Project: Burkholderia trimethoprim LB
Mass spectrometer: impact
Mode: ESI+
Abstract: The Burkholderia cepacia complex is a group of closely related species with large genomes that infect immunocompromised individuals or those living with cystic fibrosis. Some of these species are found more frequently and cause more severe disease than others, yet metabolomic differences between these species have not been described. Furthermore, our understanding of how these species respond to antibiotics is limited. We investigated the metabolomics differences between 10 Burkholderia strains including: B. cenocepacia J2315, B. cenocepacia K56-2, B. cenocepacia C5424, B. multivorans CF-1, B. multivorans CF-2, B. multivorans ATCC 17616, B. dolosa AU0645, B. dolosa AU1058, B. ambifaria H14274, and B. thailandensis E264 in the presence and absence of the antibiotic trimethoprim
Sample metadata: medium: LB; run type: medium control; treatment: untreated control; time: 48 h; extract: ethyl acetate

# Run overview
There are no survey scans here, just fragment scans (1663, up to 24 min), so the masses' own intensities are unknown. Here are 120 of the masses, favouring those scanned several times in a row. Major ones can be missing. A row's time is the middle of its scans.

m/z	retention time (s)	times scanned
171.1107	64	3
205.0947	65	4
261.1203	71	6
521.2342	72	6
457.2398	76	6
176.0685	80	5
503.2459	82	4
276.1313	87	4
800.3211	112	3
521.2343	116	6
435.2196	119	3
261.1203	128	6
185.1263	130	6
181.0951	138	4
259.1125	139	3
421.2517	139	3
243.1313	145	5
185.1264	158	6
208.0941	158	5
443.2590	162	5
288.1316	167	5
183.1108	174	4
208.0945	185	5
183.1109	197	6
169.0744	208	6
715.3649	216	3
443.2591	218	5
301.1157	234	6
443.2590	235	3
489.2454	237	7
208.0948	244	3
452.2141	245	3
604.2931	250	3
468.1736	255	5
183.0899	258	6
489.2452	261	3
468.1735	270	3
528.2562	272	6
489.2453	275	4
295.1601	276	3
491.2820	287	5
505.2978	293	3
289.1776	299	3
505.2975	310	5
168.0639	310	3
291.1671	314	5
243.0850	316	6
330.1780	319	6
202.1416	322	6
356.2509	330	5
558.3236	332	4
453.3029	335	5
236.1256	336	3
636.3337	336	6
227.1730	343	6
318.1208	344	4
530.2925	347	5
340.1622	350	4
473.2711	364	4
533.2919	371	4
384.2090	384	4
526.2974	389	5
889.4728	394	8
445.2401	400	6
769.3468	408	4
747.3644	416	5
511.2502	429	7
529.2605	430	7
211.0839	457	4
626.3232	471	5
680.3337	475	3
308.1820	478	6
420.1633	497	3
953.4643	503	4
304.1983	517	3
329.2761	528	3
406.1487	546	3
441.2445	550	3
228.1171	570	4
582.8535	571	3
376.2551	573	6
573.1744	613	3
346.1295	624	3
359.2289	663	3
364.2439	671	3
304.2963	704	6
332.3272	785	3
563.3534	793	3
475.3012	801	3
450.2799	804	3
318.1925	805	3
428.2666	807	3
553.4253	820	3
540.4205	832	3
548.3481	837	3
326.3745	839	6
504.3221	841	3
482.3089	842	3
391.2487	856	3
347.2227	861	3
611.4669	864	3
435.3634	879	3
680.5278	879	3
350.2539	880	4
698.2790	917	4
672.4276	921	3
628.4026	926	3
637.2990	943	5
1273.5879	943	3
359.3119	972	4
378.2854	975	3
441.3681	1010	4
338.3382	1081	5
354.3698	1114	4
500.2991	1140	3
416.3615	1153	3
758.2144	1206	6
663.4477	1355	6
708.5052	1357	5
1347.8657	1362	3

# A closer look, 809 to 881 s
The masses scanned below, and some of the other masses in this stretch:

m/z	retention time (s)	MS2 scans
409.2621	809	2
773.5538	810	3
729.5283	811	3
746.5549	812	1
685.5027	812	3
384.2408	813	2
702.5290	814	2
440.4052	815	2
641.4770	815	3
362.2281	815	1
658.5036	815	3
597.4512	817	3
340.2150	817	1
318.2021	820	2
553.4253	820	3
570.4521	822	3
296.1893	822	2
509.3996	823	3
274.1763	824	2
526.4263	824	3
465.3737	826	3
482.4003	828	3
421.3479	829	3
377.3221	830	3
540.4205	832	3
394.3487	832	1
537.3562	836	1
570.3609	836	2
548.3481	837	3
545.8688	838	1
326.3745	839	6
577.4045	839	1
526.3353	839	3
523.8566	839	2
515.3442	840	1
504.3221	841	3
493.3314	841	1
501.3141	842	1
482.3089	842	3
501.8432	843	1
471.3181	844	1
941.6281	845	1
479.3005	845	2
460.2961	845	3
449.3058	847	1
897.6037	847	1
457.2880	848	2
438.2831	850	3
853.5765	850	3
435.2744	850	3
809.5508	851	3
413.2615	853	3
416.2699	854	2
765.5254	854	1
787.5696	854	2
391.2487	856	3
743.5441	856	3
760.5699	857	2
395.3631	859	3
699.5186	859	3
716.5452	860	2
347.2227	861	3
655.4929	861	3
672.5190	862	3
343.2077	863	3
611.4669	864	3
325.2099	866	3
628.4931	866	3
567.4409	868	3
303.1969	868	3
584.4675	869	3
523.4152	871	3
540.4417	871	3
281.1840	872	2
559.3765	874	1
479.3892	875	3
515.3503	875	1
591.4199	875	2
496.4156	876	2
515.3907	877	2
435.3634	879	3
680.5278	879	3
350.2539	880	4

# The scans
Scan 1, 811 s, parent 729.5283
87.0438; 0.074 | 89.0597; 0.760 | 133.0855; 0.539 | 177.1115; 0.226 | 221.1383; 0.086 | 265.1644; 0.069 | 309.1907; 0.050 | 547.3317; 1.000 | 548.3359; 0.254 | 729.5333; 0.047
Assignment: Ion C37H77O13+, likely [M+H]+ of C37H76O13; structure open. Class: Organooxygen compounds.
Ranked candidates for C37H76O13 [M+H]+: CCCCCCCCCCCC(C)OCCOCCOCCOCCOCCOCCOCCOCCOCCOCCOCCOCCO (in silico) 0.12 | CCCCCCCCCCCCCOCCOCCOCCOCCOCCOCCOCCOCCOCCOCCOCCOCCO 0.08 | CCCCCCCC(CCCCC)OCCOCCOCCOCCOCCOCCOCCOCCOCCOCCOCCOCCO 0.04 | CCCCCCC(CCCCC)COCCOCCOCCOCCOCCOCCOCCOCCOCCOCCOCCOCCO 0.03 | other 0.73

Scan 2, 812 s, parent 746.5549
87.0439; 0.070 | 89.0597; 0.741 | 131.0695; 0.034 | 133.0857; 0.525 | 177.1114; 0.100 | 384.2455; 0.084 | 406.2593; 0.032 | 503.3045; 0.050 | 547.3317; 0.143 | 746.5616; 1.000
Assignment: Comes out with scan 1, and together they fit one molecule, C37H76O13, as [M+H]+ there and [M+NH4]+ here. The ion is then C37H80NO13+.
Ranked candidates for C37H76O13 [M+NH4]+: CCCCCCCCCCCCCOCCOCCOCCOCCOCCOCCOCCOCCOCCOCCOCCOCCO 0.16 | CCCCCCCCCCCC(C)OCCOCCOCCOCCOCCOCCOCCOCCOCCOCCOCCOCCO (in silico) 0.06 | other 0.78

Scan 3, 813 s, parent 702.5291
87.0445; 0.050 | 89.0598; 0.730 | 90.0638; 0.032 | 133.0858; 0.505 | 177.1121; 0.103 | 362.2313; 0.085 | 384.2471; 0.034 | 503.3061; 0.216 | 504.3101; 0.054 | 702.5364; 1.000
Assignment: Best ion formula, uncertain: C35H76NO12+.
Ranked candidates for C35H72O12 [M+NH4]+: CCCCCCCCCCCCCOCCOCCOCCOCCOCCOCCOCCOCCOCCOCCOCCO 0.41 | other 0.59

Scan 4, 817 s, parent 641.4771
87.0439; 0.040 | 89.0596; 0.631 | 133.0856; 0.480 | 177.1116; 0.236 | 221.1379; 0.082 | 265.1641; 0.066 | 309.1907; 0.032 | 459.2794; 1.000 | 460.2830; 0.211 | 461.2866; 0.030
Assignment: Ion C33H69O11+, likely [M+H]+ of C33H68O11; structure open. Class: Organooxygen compounds.
Ranked candidates for C33H68O11 [M+H]+: CCCCCCCCCCCC(C)OCCOCCOCCOCCOCCOCCOCCOCCOCCOCCO 0.24 | C13-Alcohol-10-ethoxylate, CCCCCCCCCCCCCOCCOCCOCCOCCOCCOCCOCCOCCOCCOCCO 0.04 | other 0.72

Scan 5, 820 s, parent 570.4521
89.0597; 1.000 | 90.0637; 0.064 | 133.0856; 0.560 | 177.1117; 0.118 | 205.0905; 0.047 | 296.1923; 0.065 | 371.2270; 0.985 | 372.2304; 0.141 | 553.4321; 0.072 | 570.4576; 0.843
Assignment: Ion C29H64NO9+, likely [M+NH4]+ of C29H60O9; structure open. Class: Organooxygen compounds.
Ranked candidates for C29H60O9 [M+NH4]+: CCCCCCCCCCCC(C)OCCOCCOCCOCCOCCOCCOCCOCCO 0.26 | CCCCCCCCCCCCCOCCOCCOCCOCCOCCOCCOCCOCCO 0.14 | CCCCCCCCCCC(CC)OCCOCCOCCOCCOCCOCCOCCOCCO (in silico) 0.04 | CCCCCCC(CCCCCC)OCCOCCOCCOCCOCCOCCOCCOCCO (in silico) 0.03 | other 0.53

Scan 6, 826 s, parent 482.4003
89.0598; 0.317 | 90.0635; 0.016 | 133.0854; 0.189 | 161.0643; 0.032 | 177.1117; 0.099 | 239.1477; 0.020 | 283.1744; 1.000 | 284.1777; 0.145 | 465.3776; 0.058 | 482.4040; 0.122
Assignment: Ion C25H56NO7+, likely [M+NH4]+ of C25H52O7; structure open. Class: Organooxygen compounds.
Ranked candidates for C25H52O7 [M+NH4]+: CCCCCCCCCCCCCOCCOCCOCCOCCOCCOCCO 0.22 | CCCCCCCCCCCC(C)OCCOCCOCCOCCOCCOCCO (in silico) 0.10 | other 0.68

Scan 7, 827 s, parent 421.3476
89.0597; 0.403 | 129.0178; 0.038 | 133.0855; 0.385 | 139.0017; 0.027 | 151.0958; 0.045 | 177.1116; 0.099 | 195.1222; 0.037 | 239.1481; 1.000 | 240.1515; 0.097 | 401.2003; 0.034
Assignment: Ion C23H49O6+, likely [M+H]+ of C23H48O6; structure open. Class: Organooxygen compounds.
Ranked candidates for C23H48O6 [M+H]+: 2-[2-[2-[2-(2-tridecoxyethoxy)ethoxy]ethoxy]ethoxy]ethanol, CCCCCCCCCCCCCOCCOCCOCCOCCOCCO 0.46 | CC(C)CC(C)CC(C)CC(C)COCCOCCOCCOCCOCCO 0.04 | CC(C)CC(C)CCCC(C)CCOCCOCCOCCOCCOCCO 0.03 | other 0.47

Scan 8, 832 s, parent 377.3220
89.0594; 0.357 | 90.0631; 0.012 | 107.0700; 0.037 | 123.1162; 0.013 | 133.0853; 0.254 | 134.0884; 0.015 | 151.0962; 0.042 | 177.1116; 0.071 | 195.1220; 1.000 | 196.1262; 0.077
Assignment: Tentatively 2-[2-[2-(2-tridecoxyethoxy)ethoxy]ethoxy]ethanol, CCCCCCCCCCCCCOCCOCCOCCOCCO or a related isomer (C21H44O5, [M+H]+). Class: Organooxygen compounds.

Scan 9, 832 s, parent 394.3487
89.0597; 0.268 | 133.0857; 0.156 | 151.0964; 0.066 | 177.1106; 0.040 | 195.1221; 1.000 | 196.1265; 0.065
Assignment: Elutes with scan 8, and together they fit one molecule, C21H44O5, as [M+H]+ there and [M+NH4]+ here. That would make the ion C21H48NO5+.
Ranked candidates for C21H44O5 [M+NH4]+: 2-[2-[2-(2-tridecoxyethoxy)ethoxy]ethoxy]ethanol, CCCCCCCCCCCCCOCCOCCOCCOCCO 0.13 | 2-[2-[2-(2-tridecan-7-yloxyethoxy)ethoxy]ethoxy]ethanol, CCCCCCC(CCCCCC)OCCOCCOCCOCCO 0.06 | CCCCCCCCCCCC(C)OCCOCCOCCOCCO (in silico) 0.04 | other 0.77

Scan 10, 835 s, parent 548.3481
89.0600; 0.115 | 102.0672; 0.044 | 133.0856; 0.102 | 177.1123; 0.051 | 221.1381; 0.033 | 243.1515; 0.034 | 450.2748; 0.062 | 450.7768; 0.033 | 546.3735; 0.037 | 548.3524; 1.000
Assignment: Small ions: 133.0856 C6H13O3+, 89.0600 C4H9O2+.

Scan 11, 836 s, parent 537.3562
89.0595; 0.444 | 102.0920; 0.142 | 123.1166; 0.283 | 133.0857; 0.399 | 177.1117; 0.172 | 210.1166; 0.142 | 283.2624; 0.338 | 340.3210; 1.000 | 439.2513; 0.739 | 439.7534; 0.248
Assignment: Small ions: 133.0857 C6H13O3+, 123.1166 C9H15+, 89.0595 C4H9O2+.

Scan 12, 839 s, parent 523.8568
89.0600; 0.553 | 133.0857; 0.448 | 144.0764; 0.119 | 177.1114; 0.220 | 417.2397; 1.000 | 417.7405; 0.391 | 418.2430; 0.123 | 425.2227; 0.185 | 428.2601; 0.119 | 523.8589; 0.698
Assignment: Small ions: 144.0764 C5H10N3O2+, 133.0857 C6H13O3+, 89.0600 C4H9O2+.

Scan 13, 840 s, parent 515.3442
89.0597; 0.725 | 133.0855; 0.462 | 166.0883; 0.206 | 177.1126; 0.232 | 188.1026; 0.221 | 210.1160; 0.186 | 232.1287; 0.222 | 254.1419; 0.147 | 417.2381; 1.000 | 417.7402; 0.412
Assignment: Small ions: 133.0855 C6H13O3+, 89.0597 C4H9O2+.

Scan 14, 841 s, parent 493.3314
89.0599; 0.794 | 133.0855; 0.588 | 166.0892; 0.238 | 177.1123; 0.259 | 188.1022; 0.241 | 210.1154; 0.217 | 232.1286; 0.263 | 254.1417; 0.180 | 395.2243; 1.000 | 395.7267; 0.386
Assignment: Small ions: 133.0855 C6H13O3+, 89.0599 C4H9O2+.

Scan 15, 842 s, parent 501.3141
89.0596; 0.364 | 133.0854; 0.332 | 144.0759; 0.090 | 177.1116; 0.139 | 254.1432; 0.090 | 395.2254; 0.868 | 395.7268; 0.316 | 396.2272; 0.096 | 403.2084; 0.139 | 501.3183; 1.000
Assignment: Small ions: 144.0759 C5H10N3O2+, 89.0596 C4H9O2+.

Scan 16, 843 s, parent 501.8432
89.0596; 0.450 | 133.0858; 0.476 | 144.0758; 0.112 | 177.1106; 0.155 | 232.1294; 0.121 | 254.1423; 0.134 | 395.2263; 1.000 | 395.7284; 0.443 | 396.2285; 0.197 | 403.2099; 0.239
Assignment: Small ions: 133.0858 C6H13O3+, 89.0596 C4H9O2+.

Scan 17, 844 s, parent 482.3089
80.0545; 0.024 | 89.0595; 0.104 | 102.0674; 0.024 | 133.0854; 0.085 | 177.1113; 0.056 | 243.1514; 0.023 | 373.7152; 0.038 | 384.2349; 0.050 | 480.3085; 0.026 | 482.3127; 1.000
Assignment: Small ions: 89.0595 C4H9O2+.

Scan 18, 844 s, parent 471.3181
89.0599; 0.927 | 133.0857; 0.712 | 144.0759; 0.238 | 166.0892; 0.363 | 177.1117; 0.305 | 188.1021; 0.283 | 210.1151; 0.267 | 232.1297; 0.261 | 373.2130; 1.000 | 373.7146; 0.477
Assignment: Small ions: 144.0759 C5H10N3O2+, 133.0857 C6H13O3+, 89.0599 C4H9O2+.

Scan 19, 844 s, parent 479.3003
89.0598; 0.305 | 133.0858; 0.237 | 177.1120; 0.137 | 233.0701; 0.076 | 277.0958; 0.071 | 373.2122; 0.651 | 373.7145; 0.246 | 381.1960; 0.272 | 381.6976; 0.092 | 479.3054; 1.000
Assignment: Small ions: 133.0858 C6H13O3+, 89.0598 C4H9O2+.

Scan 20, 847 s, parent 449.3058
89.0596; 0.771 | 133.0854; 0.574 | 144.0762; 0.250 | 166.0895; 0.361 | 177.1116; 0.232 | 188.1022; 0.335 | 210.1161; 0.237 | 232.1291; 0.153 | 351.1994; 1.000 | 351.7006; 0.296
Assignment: Small ions: 144.0762 C5H10N3O2+, 133.0854 C6H13O3+, 89.0596 C4H9O2+.

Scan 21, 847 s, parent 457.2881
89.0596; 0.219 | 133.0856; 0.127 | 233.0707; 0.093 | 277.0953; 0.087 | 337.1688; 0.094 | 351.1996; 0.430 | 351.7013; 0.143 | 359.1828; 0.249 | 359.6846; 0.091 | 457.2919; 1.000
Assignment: Small ions: 133.0856 C6H13O3+, 89.0596 C4H9O2+. Candidate ion formulas, none certain: C21H46O8P+, score 0.22.

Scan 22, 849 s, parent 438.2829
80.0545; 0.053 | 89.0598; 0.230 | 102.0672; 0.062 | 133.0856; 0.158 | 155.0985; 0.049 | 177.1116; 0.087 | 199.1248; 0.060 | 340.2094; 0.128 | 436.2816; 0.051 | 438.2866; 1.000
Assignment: Small ions: 133.0856 C6H13O3+, 89.0598 C4H9O2+.

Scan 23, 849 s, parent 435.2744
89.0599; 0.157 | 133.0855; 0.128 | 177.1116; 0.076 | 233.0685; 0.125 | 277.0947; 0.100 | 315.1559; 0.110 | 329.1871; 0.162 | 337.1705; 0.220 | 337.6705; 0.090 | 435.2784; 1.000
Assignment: Small ions: 133.0855 C6H13O3+, 89.0599 C4H9O2+.

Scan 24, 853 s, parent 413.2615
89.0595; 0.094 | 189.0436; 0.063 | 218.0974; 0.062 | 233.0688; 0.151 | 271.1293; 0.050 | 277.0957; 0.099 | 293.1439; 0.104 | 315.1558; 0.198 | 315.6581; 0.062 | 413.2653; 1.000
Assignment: Small ions: 89.0595 C4H9O2+.

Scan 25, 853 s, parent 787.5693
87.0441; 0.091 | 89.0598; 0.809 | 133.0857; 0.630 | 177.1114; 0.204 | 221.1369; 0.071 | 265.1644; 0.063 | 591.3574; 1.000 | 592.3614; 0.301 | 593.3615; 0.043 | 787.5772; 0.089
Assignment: Small ions: 133.0857 C6H13O3+, 89.0598 C4H9O2+, 87.0441 C4H7O2+.

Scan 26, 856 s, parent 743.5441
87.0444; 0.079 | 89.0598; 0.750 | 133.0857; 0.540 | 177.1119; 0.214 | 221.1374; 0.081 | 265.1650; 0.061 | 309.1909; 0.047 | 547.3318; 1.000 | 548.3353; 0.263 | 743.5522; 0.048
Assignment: Ion C38H79O13+, likely [M+H]+ of C38H78O13; structure open. Class: Organooxygen compounds.

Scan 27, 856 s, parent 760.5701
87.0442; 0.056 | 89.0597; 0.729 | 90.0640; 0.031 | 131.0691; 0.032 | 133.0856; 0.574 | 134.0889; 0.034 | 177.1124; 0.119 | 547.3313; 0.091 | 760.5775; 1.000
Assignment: Elutes with scan 26, and the two masses fit one molecule, C38H78O13, as [M+H]+ there and [M+NH4]+ here. Tentatively CCCCCCCCCCCCCCOCCOCCOCCOCCOCCOCCOCCOCCOCCOCCOCCOCCO or a related isomer (C38H78O13, [M+NH4]+).

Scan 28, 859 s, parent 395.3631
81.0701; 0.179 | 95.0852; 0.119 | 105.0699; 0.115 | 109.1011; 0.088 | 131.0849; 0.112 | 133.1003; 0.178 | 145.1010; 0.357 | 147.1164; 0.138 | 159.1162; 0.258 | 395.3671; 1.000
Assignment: Best ion formula, uncertain: C29H47+. Class: Steroids and steroid derivatives.
Ranked candidates: Ikshusterol, CCC(CCC(C)C1CCC2C3C(O)C=C4CC(O)CCC4(C)C3CCC12C)C(C)C as [M+H-2H2O]+ 0.19 | Stigmast-4-ene-3,6-diol, CCC(CCC(C)C1CCC2C3CC(O)C4=CC(O)CCC4(C)C3CCC12C)C(C)C as [M+H-2H2O]+ 0.04 | CCC(CCC(C)C1CCC2C3C=CC4=CC=CCC4(C)C3CCC12C)C(C)C as [M+H]+ 0.04 | other 0.73

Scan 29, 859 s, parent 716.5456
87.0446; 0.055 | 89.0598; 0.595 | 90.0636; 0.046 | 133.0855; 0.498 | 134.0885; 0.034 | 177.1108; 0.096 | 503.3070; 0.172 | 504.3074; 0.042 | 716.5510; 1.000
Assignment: Ion C36H78NO12+, likely [M+NH4]+ of C36H74O12; structure open. Class: Organooxygen compounds.
Ranked candidates for C36H74O12 [M+NH4]+: CCCCCCCCCCCCCCOCCOCCOCCOCCOCCOCCOCCOCCOCCOCCOCCO 0.46 | other 0.54

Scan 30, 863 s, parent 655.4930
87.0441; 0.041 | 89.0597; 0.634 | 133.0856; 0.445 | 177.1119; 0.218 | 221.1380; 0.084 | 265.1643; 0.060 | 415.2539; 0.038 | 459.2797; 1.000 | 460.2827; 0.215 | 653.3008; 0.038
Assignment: Ion C34H71O11+, likely [M+H]+ of C34H70O11; structure open. Class: Organooxygen compounds.
Ranked candidates for C34H70O11 [M+H]+: CCCCCCCCCCCCCCOCCOCCOCCOCCOCCOCCOCCOCCOCCOCCO 0.15 | CCCCCCCCCCCCC(C)OCCOCCOCCOCCOCCOCCOCCOCCOCCOCCO (in silico) 0.05 | other 0.80

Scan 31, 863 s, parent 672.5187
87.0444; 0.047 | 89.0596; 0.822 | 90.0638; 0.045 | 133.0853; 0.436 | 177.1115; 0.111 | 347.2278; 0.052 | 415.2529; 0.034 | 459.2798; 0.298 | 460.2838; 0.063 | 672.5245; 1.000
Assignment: Appears at about the same time as scan 30, and together they fit one molecule, C34H70O11, as [M+H]+ there and [M+NH4]+ here. So this ion is probably C34H74NO11+.
Ranked candidates for C34H70O11 [M+NH4]+: CCCCCCCCCCCCCCOCCOCCOCCOCCOCCOCCOCCOCCOCCOCCO 0.28 | CCCCCCCCCCCCC(C)OCCOCCOCCOCCOCCOCCOCCOCCOCCOCCO (in silico) 0.05 | other 0.67

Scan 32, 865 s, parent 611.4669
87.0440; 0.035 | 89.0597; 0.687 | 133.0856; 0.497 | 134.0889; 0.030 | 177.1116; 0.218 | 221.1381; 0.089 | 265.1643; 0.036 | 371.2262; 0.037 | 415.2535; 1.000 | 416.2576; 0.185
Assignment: Best ion formula, uncertain: C32H67O10+.
Ranked candidates for C32H66O10 [M+H]+: CCCCCCCCCCCCCCOCCOCCOCCOCCOCCOCCOCCOCCOCCO 0.35 | other 0.65

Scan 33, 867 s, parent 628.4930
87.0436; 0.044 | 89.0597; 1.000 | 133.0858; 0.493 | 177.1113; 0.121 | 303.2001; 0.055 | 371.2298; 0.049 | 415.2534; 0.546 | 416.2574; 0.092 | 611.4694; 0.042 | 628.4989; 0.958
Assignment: Ion C32H70NO10+, likely [M+NH4]+ of C32H66O10; structure open. Class: Organooxygen compounds.
Ranked candidates for C32H66O10 [M+NH4]+: CCCCCCCCCCCCCCOCCOCCOCCOCCOCCOCCOCCOCCOCCO 0.29 | CCCCCCCCCCCCC(C)OCCOCCOCCOCCOCCOCCOCCOCCOCCO (in silico) 0.04 | other 0.67

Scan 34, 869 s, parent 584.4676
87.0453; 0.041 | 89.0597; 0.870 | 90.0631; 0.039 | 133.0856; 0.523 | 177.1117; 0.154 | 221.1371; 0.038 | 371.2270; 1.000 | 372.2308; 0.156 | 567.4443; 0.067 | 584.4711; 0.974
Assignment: Ion C30H66NO9+, likely [M+NH4]+ of C30H62O9; structure open.
Ranked candidates for C30H62O9 [M+NH4]+: CCCCCCCCCCCCCCOCCOCCOCCOCCOCCOCCOCCOCCO 0.43 | CCCCCCCCCCCCC(C)OCCOCCOCCOCCOCCOCCOCCOCCO (in silico) 0.05 | other 0.52

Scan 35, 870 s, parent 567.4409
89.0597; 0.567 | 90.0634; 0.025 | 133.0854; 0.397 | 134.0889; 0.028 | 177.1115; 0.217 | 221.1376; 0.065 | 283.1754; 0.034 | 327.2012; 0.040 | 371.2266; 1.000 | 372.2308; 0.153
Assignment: Elutes with scan 34, and together they fit one molecule, C30H62O9, as [M+NH4]+ there and [M+H]+ here. The ion is then C30H63O9+.
Ranked candidates for C30H62O9 [M+H]+: CCCCCCCCCCCCCCOCCOCCOCCOCCOCCOCCOCCOCCO 0.43 | other 0.57

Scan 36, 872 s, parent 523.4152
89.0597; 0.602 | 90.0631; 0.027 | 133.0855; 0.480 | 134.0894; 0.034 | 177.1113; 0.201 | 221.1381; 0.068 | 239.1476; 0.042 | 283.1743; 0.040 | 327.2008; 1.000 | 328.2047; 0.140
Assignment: Ion C28H59O8+, likely [M+H]+ of C28H58O8; structure open.
Ranked candidates for C28H58O8 [M+H]+: CCCCCCCCCCCCCCOCCOCCOCCOCCOCCOCCOCCO 0.38 | other 0.62

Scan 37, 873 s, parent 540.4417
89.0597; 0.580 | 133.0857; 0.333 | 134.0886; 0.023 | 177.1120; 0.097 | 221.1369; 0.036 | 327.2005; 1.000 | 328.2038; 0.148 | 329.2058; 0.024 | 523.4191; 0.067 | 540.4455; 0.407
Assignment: Appears at about the same time as scan 36, and together they fit one molecule, C28H58O8, as [M+H]+ there and [M+NH4]+ here. Tentatively CCCCCCCCCCCCCCOCCOCCOCCOCCOCCOCCOCCO or a related isomer (C28H58O8, [M+NH4]+). Class: Organooxygen compounds.

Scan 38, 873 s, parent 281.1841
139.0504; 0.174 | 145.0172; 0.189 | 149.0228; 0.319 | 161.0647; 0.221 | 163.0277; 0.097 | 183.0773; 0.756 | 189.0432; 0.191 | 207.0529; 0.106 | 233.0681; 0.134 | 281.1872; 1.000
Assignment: Unassigned.

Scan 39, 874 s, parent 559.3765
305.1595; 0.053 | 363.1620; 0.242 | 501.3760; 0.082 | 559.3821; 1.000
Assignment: Ion formula C28H56NaO9+; adduct and structure open.
Ranked candidates for C28H56O9 [M+Na]+: CCCCCCCCCCCCC(C)OCCOCCOCCOCCOCCOCCOCC(=O)O 0.23 | other 0.77

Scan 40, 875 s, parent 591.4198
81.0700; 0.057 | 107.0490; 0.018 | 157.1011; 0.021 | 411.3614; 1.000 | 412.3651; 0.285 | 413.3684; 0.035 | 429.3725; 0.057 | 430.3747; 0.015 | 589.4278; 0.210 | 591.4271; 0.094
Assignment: Ion C35H59O7+, likely [M+H]+ of C35H58O7; structure open.
Ranked candidates for C35H58O7 [M+H]+: CCC(CCC(C)C1CCC2C3C(=O)C=C4CC(OC5OC(CO)C(O)C(O)C5O)CCC4(C)C3CCC12C)C(C)C 0.47 | other 0.53

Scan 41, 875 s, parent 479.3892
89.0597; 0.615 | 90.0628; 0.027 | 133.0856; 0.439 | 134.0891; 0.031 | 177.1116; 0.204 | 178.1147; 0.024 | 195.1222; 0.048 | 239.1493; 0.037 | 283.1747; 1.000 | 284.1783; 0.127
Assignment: Ion C26H55O7+, likely [M+H]+ of C26H54O7; structure open. Class: Organooxygen compounds.
Ranked candidates for C26H54O7 [M+H]+: 3,6,9,12,15,18-Hexaoxadotriacontan-1-ol, CCCCCCCCCCCCCCOCCOCCOCCOCCOCCOCCO 0.29 | CCCCCCCCCCCCC(C)OCCOCCOCCOCCOCCOCCO (in silico) 0.05 | other 0.66

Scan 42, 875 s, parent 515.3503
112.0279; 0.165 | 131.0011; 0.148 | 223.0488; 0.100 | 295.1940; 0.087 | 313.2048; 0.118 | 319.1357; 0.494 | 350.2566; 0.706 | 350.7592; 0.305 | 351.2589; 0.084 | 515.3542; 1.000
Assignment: Best ion formula, uncertain: C26H52NaO8+.

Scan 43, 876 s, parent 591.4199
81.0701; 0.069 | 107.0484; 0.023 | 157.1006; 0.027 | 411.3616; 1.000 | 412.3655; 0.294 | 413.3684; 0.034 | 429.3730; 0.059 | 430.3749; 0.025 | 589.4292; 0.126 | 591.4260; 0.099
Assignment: Ion C35H59O7+, likely [M+H]+ of C35H58O7; structure open.
Ranked candidates for C35H58O7 [M+H]+: CCC(CCC(C)C1CCC2C3C(=O)C=C4CC(OC5OC(CO)C(O)C(O)C5O)CCC4(C)C3CCC12C)C(C)C 0.47 | other 0.53

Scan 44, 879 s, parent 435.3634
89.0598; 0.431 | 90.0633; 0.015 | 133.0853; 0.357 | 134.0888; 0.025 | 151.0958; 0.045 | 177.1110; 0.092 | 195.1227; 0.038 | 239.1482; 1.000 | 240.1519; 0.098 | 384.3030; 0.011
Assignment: Tentatively CCCCCCCCCCCCCCOCCOCCOCCOCCOCCO or a related isomer (C24H50O6, [M+H]+). Class: Organooxygen compounds.

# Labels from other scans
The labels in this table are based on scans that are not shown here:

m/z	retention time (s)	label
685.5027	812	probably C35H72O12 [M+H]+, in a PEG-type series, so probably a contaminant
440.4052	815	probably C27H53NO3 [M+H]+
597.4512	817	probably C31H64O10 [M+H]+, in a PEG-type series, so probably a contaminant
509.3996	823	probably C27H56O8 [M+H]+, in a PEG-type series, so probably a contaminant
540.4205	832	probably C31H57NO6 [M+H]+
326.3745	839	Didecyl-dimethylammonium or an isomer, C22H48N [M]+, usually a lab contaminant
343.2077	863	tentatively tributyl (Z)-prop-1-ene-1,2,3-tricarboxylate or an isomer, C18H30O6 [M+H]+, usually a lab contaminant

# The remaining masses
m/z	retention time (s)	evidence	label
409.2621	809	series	likely an ethoxylated polymer, one of a series with steps of C2H4O
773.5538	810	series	likely an ethoxylated polymer, one of a series with steps of C2H4O
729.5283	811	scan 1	probably C37H76O13 [M+H]+, in a PEG-type series, so probably a contaminant
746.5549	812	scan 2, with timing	probably [M+NH4]+ of the molecule that gives 729.5283 (C37H76O13), in a PEG-type series, so probably a contaminant
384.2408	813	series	likely an ethoxylated polymer, one of a series with steps of C2H4O
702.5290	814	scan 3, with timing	probably [M+NH4]+ of the molecule that gives 685.5027 (C35H72O12), in a PEG-type series, so probably a contaminant
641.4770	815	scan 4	probably C33H68O11 [M+H]+, in a PEG-type series, so probably a contaminant
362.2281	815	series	likely an ethoxylated polymer, one of a series with steps of C2H4O
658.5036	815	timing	probably [M+NH4]+ of the molecule that gives 641.4770 (C33H68O11), in a PEG-type series, so probably a contaminant
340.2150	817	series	likely an ethoxylated polymer, one of a series with steps of C2H4O
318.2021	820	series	likely an ethoxylated polymer, one of a series with steps of C2H4O
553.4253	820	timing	probably [M+H]+ of the molecule that gives 570.4521 (C29H60O9)
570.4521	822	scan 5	probably C29H60O9 [M+NH4]+
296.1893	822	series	likely an ethoxylated polymer, one of a series with steps of C2H4O
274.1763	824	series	likely an ethoxylated polymer, one of a series with steps of C2H4O
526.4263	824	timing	probably [M+NH4]+ of the molecule that gives 509.3996 (C27H56O8), in a PEG-type series, so probably a contaminant
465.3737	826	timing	probably [M+H]+ of the molecule that gives 482.4003 (C25H52O7)
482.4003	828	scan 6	probably C25H52O7 [M+NH4]+
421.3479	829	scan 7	probably C23H48O6 [M+H]+, in a PEG-type series, so probably a contaminant
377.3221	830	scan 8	tentatively 2-[2-[2-(2-tridecoxyethoxy)ethoxy]ethoxy]ethanol or an isomer, C21H44O5 [M+H]+, usually a lab contaminant
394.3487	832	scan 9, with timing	probably [M+NH4]+ of the molecule that gives 377.3221 (C21H44O5), usually a lab contaminant
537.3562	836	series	likely an ethoxylated polymer, one of a series with steps of C2H4O
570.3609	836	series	likely an ethoxylated polymer, one of a series with steps of C2H4O
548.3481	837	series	likely an ethoxylated polymer, one of a series with steps of C2H4O
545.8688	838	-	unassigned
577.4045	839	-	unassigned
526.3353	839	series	likely an ethoxylated polymer, one of a series with steps of C2H4O
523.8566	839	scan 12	unassigned
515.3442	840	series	likely an ethoxylated polymer, one of a series with steps of C2H4O
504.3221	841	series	likely an ethoxylated polymer, one of a series with steps of C2H4O
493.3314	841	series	likely an ethoxylated polymer, one of a series with steps of C2H4O
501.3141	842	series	likely an ethoxylated polymer, one of a series with steps of C2H4O
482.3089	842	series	likely an ethoxylated polymer, one of a series with steps of C2H4O
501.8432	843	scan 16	unassigned
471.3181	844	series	likely an ethoxylated polymer, one of a series with steps of C2H4O
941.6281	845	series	likely an ethoxylated polymer, one of a series with steps of C2H4O
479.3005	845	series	likely an ethoxylated polymer, one of a series with steps of C2H4O
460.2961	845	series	likely an ethoxylated polymer, one of a series with steps of C2H4O
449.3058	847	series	likely an ethoxylated polymer, one of a series with steps of C2H4O
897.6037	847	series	likely an ethoxylated polymer, one of a series with steps of C2H4O
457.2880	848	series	likely an ethoxylated polymer, one of a series with steps of C2H4O
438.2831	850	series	likely an ethoxylated polymer, one of a series with steps of C2H4O
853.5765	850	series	likely an ethoxylated polymer, one of a series with steps of C2H4O
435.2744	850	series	likely an ethoxylated polymer, one of a series with steps of C2H4O
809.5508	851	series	likely an ethoxylated polymer, one of a series with steps of C2H4O
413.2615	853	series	likely an ethoxylated polymer, one of a series with steps of C2H4O
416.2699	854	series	likely an ethoxylated polymer, one of a series with steps of C2H4O
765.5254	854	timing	probably [M+Na]+ of the molecule that gives 760.5699 (C38H78O13), usually a lab contaminant
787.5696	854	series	likely an ethoxylated polymer, one of a series with steps of C2H4O
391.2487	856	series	likely an ethoxylated polymer, one of a series with steps of C2H4O
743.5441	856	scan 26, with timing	probably [M+H]+ of the molecule that gives 760.5699 (C38H78O13), usually a lab contaminant
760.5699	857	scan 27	tentatively CCCCCCCCCCCCCCOCCOCCOCCOCCOCCOCCOCCOCCOCCOCCOCCOCCO or an isomer, C38H78O13 [M+NH4]+, usually a lab contaminant
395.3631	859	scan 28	tentatively C29H47+
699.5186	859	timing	probably [M+H]+ of the molecule that gives 716.5452 (C36H74O12), in a PEG-type series, so probably a contaminant
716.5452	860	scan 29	probably C36H74O12 [M+NH4]+, in a PEG-type series, so probably a contaminant
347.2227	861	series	likely an ethoxylated polymer, one of a series with steps of C2H4O
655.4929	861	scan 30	probably C34H70O11 [M+H]+, in a PEG-type series, so probably a contaminant
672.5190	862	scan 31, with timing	probably [M+NH4]+ of the molecule that gives 655.4929 (C34H70O11), in a PEG-type series, so probably a contaminant
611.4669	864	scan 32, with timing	probably [M+H]+ of the molecule that gives 628.4931 (C32H66O10), in a PEG-type series, so probably a contaminant
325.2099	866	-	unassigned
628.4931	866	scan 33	probably C32H66O10 [M+NH4]+, in a PEG-type series, so probably a contaminant
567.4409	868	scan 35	probably C30H62O9 [M+H]+, in a PEG-type series, so probably a contaminant
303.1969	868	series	likely an ethoxylated polymer, one of a series with steps of C2H4O
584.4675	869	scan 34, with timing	probably [M+NH4]+ of the molecule that gives 567.4409 (C30H62O9), in a PEG-type series, so probably a contaminant
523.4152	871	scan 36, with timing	probably [M+H]+ of the molecule that gives 540.4417 (tentatively CCCCCCCCCCCCCCOCCOCCOCCOCCOCCOCCOCCO or an isomer), usually a lab contaminant
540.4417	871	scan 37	tentatively CCCCCCCCCCCCCCOCCOCCOCCOCCOCCOCCOCCO or an isomer, C28H58O8 [M+NH4]+, usually a lab contaminant
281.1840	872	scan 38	unassigned
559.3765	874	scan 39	C28H56NaO9+
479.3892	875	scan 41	probably C26H54O7 [M+H]+, in a PEG-type series, so probably a contaminant
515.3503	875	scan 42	tentatively C26H52NaO8+
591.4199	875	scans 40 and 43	probably C35H58O7 [M+H]+
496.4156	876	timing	probably [M+NH4]+ of the molecule that gives 479.3892 (C26H54O7), in a PEG-type series, so probably a contaminant
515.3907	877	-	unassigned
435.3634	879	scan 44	tentatively CCCCCCCCCCCCCCOCCOCCOCCOCCOCCO or an isomer, C24H50O6 [M+H]+, usually a lab contaminant
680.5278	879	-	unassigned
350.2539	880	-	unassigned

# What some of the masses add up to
- At 811 s, 2 masses probably come from one molecule, C37H76O13, in a PEG-type series, so probably a contaminant: 729.5283 [M+H]+ and 746.5549 [M+NH4]+.
- At 812 s, 2 masses probably come from one molecule, C35H72O12, in a PEG-type series, so probably a contaminant: 685.5027 [M+H]+ and 702.5290 [M+NH4]+.
- At 815 s, 2 masses probably come from one molecule, C33H68O11, in a PEG-type series, so probably a contaminant: 641.4770 [M+H]+ and 658.5036 [M+NH4]+.
- At 822 s, 2 masses probably come from one molecule, C29H60O9: 570.4521 [M+NH4]+ and 553.4253 [M+H]+.
- At 823 s, 2 masses probably come from one molecule, C27H56O8, in a PEG-type series, so probably a contaminant: 509.3996 [M+H]+ and 526.4263 [M+NH4]+.
- At 828 s, 2 masses probably come from one molecule, C25H52O7: 482.4003 [M+NH4]+ and 465.3737 [M+H]+.
- At 830 s, 2 masses probably come from one molecule, tentatively 2-[2-[2-(2-tridecoxyethoxy)ethoxy]ethoxy]ethanol or an isomer (C21H44O5), usually a lab contaminant: 377.3221 [M+H]+ and 394.3487 [M+NH4]+.
- At 857 s, 3 masses probably come from one molecule, tentatively CCCCCCCCCCCCCCOCCOCCOCCOCCOCCOCCOCCOCCOCCOCCOCCOCCO or an isomer (C38H78O13), usually a lab contaminant: 760.5699 [M+NH4]+, 743.5441 [M+H]+ and 765.5254 [M+Na]+.
- At 860 s, 2 masses probably come from one molecule, C36H74O12, in a PEG-type series, so probably a contaminant: 716.5452 [M+NH4]+ and 699.5186 [M+H]+.
- At 861 s, 2 masses probably come from one molecule, C34H70O11, in a PEG-type series, so probably a contaminant: 655.4929 [M+H]+ and 672.5190 [M+NH4]+.
- At 866 s, 2 masses probably come from one molecule, C32H66O10, in a PEG-type series, so probably a contaminant: 628.4931 [M+NH4]+ and 611.4669 [M+H]+.
- At 868 s, 2 masses probably come from one molecule, C30H62O9, in a PEG-type series, so probably a contaminant: 567.4409 [M+H]+ and 584.4675 [M+NH4]+.
- At 871 s, 2 masses probably come from one molecule, tentatively CCCCCCCCCCCCCCOCCOCCOCCOCCOCCOCCOCCO or an isomer (C28H58O8), usually a lab contaminant: 540.4417 [M+NH4]+ and 523.4152 [M+H]+.
- At 875 s, 2 masses probably come from one molecule, C26H54O7, in a PEG-type series, so probably a contaminant: 479.3892 [M+H]+ and 496.4156 [M+NH4]+.